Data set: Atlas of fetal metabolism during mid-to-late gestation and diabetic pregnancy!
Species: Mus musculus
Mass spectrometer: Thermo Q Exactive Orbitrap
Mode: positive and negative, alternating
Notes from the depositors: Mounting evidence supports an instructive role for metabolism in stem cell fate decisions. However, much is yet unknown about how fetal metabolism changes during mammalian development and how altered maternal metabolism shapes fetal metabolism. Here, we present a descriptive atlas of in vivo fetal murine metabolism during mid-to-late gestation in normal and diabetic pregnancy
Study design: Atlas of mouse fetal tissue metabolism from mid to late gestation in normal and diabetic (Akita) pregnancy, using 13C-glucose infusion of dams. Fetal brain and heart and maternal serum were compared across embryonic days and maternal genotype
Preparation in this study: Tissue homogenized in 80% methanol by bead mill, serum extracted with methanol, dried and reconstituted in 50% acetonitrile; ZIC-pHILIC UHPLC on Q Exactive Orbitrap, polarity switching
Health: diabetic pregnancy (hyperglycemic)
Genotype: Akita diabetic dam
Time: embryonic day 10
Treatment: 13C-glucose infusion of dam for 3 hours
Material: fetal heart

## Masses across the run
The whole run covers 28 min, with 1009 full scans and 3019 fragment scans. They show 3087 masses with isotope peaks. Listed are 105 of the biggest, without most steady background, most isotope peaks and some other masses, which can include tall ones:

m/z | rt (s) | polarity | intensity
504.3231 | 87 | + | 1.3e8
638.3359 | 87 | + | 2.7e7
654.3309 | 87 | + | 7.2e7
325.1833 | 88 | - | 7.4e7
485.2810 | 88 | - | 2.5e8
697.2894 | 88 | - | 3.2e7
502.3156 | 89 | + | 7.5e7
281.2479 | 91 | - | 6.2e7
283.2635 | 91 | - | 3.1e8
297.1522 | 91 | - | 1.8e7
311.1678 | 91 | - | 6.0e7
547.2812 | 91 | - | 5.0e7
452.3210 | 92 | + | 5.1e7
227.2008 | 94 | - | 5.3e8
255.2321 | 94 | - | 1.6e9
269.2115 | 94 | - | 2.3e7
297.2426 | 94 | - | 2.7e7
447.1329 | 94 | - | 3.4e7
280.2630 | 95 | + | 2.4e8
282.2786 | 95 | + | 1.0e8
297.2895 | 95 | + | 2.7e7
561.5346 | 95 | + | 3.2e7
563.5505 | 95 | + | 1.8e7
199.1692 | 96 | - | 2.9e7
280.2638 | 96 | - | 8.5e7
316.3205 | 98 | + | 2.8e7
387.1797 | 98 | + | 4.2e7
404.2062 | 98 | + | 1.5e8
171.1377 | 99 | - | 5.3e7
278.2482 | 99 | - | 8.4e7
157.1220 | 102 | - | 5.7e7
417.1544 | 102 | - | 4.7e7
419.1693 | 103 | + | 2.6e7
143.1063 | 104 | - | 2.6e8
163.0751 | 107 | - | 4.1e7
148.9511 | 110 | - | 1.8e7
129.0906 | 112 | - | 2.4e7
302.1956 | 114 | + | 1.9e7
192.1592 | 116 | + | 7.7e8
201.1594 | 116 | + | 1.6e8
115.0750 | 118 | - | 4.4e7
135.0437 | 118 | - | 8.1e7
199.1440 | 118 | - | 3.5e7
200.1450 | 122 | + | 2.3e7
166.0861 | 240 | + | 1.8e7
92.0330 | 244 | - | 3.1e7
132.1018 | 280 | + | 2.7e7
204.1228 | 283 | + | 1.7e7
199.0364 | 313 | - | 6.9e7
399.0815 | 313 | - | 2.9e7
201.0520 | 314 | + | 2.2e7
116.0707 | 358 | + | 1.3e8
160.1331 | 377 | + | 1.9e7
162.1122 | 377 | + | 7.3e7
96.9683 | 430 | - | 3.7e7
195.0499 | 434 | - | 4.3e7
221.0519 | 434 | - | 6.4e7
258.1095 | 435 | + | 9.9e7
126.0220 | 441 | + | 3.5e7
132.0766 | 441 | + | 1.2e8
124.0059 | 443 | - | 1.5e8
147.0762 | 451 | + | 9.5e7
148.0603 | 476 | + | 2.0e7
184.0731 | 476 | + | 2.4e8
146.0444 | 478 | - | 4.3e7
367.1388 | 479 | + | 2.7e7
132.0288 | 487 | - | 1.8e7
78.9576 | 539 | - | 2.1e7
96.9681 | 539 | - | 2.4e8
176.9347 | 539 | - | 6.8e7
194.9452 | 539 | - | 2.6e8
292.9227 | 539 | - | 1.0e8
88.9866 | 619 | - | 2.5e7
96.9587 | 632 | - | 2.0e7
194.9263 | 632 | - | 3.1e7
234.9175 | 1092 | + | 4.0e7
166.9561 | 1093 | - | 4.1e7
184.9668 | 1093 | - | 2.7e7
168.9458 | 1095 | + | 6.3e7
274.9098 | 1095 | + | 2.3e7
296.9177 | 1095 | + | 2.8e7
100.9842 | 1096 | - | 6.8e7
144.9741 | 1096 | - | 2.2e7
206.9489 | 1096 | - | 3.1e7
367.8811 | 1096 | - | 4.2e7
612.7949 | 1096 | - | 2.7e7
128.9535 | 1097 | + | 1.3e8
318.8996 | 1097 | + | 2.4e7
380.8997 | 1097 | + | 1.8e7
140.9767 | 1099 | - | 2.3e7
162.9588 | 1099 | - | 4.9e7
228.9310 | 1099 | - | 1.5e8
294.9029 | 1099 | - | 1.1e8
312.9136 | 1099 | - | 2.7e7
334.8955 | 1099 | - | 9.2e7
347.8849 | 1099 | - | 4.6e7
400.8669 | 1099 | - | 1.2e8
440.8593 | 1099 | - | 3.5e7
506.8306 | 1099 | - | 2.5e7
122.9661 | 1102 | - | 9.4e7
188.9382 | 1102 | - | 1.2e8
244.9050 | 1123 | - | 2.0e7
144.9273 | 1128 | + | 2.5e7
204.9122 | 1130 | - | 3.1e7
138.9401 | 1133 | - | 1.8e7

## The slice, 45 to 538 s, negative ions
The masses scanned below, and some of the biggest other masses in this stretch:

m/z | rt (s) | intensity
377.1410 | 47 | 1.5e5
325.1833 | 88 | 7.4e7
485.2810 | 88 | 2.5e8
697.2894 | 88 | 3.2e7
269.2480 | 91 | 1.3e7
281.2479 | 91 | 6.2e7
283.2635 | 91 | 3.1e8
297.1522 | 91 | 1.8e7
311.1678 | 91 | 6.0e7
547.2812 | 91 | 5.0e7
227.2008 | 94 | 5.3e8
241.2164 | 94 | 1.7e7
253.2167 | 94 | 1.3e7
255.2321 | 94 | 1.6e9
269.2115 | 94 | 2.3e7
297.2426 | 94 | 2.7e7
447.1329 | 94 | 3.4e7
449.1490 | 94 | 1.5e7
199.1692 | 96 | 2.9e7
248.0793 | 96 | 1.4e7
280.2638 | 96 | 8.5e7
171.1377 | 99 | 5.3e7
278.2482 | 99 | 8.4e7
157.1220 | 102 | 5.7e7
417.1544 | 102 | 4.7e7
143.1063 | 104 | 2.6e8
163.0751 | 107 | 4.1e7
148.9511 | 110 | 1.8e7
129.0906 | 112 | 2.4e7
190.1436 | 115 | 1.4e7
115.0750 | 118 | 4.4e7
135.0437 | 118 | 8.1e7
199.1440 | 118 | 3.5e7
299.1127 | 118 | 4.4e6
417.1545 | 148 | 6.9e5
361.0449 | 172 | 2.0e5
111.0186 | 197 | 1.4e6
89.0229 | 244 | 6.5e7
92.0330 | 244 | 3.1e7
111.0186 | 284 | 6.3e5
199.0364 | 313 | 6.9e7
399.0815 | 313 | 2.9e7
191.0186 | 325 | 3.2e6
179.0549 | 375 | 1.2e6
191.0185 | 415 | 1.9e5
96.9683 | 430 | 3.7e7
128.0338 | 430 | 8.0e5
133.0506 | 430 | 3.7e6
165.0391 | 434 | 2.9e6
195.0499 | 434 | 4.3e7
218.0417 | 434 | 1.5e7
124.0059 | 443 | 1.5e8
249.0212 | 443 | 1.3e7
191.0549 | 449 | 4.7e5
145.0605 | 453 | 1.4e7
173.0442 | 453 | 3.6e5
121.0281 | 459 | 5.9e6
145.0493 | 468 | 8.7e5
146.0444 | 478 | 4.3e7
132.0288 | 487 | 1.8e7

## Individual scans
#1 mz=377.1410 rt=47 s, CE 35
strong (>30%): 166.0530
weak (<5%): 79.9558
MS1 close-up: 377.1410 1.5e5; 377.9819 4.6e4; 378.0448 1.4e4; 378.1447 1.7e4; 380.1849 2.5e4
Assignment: Tentative formulas, best first: C12H29N2O7S2-, score 0.15.

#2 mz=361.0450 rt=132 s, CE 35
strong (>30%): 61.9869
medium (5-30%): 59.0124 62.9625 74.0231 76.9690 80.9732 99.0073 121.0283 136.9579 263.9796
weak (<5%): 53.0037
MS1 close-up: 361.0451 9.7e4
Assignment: Reads as inorganic or metal-containing ion.

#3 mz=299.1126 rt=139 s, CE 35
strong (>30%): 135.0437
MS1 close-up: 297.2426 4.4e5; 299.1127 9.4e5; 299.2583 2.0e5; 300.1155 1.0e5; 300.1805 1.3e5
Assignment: Tentative formulas, best first: C8H20N4O6P-, score 0.17.

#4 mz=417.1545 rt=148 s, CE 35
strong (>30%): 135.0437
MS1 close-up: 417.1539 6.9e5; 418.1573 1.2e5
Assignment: Tentative formulas, best first: C16H26N4O7P-, score 0.11.

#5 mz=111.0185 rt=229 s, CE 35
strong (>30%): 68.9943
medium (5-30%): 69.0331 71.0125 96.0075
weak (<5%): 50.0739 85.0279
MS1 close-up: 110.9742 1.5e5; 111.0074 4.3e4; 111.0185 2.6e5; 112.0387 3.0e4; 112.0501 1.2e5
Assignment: Reads as inorganic or metal-containing ion. A better scan would help confirm this.

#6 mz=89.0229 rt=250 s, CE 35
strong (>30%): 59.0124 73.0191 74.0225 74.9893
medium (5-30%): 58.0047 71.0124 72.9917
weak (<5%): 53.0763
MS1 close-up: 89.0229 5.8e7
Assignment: Mass differences fit H2O to 71.0124, CH2O to 59.0124.

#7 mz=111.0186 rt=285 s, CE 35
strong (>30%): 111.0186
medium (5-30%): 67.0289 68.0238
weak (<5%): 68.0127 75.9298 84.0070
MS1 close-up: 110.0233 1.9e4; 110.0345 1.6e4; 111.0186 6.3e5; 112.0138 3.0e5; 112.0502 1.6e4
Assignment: Mass differences fit HCN to 84.0070, HNCO to 68.0127, CO2 to 67.0289.

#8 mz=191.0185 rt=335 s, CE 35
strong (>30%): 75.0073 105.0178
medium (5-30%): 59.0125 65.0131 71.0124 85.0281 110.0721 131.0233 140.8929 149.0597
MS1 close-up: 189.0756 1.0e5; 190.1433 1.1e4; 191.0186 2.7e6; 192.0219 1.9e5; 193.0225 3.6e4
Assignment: Ion formula probably C6H7O7-. A better scan would help confirm this. Much of the strong signal is not assigned to this ion.

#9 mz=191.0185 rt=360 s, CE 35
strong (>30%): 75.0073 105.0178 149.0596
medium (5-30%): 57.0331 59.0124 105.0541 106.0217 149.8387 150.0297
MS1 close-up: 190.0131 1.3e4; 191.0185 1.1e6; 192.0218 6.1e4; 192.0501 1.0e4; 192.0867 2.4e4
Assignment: Ion formula probably C6H7O7-. A better scan would help confirm this. Much of the strong signal is not assigned to this ion.

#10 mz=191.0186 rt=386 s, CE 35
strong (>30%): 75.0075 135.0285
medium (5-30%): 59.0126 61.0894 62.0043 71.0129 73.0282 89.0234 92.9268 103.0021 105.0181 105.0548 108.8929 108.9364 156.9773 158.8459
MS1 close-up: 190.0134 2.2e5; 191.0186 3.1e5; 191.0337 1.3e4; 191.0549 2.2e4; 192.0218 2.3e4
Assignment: Ion formula probably C6H7O7-. A better scan would help confirm this.

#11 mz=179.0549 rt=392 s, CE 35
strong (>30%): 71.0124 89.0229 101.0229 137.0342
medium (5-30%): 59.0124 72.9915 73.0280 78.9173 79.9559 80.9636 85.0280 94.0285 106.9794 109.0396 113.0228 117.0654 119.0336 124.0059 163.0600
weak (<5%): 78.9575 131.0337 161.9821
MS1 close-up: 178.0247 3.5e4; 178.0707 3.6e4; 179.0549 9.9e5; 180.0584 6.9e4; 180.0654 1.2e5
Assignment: Ion formula probably C6H11O6-. Much of the strong signal is not assigned to this ion.

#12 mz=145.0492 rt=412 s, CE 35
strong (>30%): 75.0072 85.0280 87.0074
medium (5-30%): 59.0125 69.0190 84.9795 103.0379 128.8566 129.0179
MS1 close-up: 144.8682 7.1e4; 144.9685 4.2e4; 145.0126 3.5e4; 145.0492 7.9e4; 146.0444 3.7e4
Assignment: Mass differences fit C2H4O2 to 85.0280. The spectrum may be mixed.

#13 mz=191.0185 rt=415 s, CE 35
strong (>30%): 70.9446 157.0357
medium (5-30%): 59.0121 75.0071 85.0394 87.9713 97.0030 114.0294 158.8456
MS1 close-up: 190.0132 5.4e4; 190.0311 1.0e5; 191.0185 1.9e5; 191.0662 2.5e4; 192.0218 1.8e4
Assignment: Ion formula C6H7O7-; adduct and structure open. A better scan would help confirm this. Much of the strong signal is not assigned to this ion.

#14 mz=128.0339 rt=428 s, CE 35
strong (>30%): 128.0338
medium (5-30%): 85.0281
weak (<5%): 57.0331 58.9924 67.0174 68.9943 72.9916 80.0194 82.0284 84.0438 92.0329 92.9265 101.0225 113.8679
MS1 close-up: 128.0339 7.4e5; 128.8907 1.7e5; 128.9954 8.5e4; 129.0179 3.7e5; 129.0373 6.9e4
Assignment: Mass differences fit HNCO to 85.0281, CO2 to 84.0438, CH2O2 to 82.0284.

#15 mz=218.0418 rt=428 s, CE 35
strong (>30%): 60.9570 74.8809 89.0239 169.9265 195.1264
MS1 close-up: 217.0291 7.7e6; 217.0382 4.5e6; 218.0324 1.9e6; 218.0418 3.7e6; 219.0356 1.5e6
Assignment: Reads as inorganic or metal-containing ion.

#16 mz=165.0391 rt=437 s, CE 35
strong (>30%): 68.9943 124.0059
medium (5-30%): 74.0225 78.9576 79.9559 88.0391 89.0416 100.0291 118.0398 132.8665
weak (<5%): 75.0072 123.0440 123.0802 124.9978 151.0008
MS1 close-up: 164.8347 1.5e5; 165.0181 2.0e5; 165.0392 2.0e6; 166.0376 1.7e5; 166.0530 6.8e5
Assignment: Ion formula probably C5H9O6-. This ion alone may not settle the call. Much of the strong signal is not assigned to this ion.

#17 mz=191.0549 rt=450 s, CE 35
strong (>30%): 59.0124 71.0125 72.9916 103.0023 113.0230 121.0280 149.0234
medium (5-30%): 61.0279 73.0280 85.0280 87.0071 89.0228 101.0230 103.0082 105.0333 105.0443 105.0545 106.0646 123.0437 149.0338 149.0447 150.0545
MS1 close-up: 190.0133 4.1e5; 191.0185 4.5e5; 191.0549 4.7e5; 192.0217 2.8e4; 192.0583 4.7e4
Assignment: Ion formula probably C7H11O6-. The spectrum may be mixed.

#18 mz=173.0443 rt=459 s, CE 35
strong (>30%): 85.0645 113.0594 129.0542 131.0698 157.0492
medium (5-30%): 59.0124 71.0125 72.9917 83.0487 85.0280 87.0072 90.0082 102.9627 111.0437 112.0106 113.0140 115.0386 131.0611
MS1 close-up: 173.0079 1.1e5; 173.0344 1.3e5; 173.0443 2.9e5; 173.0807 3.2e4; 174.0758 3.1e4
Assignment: Ion formula probably C7H9O5-. This spectrum alone may not be enough to confirm it.

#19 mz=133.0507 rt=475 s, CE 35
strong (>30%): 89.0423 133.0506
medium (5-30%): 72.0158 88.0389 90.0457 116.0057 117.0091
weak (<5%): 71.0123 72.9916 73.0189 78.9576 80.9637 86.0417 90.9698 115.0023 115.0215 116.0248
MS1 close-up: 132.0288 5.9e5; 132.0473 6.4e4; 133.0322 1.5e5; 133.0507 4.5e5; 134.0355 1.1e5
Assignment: Ion formula probably C5H9O4-. A better scan would help confirm this.

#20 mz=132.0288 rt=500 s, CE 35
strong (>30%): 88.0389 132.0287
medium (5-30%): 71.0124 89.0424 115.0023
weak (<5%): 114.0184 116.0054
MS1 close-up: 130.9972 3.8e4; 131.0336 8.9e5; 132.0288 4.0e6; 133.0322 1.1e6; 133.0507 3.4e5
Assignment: Mass differences fit NH3 to 115.0023, CO2 to 88.0389.

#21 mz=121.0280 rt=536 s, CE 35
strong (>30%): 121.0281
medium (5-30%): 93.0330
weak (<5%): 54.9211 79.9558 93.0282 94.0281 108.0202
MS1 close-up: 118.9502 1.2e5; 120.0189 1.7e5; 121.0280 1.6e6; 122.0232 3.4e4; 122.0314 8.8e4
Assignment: Mass differences fit CO to 93.0330. Low-mass fragments fit 108.0202 C4H2N3O-.

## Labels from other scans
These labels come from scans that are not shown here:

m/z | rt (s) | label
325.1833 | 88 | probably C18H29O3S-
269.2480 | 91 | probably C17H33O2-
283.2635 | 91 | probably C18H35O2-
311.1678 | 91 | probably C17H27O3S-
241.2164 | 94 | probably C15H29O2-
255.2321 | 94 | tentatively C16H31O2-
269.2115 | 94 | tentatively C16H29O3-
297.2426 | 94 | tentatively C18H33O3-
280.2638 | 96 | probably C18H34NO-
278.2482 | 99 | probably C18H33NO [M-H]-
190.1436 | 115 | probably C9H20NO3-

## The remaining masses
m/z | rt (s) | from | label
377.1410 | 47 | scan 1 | unlabelled
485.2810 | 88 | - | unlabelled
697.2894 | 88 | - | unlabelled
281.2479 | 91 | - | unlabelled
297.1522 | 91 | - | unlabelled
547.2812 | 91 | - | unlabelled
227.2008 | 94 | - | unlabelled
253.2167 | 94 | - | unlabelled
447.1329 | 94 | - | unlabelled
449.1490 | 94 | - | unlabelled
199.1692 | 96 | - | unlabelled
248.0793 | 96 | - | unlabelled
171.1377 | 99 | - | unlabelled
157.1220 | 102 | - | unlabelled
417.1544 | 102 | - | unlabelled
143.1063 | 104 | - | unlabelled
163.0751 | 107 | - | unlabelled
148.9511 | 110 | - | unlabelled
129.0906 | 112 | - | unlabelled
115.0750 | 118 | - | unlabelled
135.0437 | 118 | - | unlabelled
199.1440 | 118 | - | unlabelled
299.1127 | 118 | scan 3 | unlabelled
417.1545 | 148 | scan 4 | unlabelled
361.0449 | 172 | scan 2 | probably an inorganic or metal-containing ion
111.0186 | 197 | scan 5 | probably an inorganic or metal-containing ion
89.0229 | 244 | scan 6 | unlabelled
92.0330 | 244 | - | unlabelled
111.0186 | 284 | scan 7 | unlabelled
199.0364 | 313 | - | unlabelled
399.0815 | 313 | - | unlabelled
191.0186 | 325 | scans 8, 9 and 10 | tentatively C6H7O7- (the spectrum may be mixed)
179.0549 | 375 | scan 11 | tentatively C6H11O6- (the spectrum may be mixed)
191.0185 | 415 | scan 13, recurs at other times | probably C6H7O7- (the spectrum may be mixed) (perhaps background, or a peak's tail)
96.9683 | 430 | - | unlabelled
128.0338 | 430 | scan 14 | unlabelled
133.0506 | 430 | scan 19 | tentatively C5H9O4-
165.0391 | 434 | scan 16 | tentatively C5H9O6- (the spectrum may be mixed)
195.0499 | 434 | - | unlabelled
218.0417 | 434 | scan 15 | probably an inorganic or metal-containing ion
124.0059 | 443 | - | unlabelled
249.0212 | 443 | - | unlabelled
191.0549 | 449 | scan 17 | tentatively C7H11O6- (the spectrum may be mixed)
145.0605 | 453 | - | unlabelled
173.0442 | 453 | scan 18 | tentatively C7H9O5-
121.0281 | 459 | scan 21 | unlabelled
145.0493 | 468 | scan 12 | unlabelled
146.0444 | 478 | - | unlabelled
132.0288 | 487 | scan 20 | unlabelled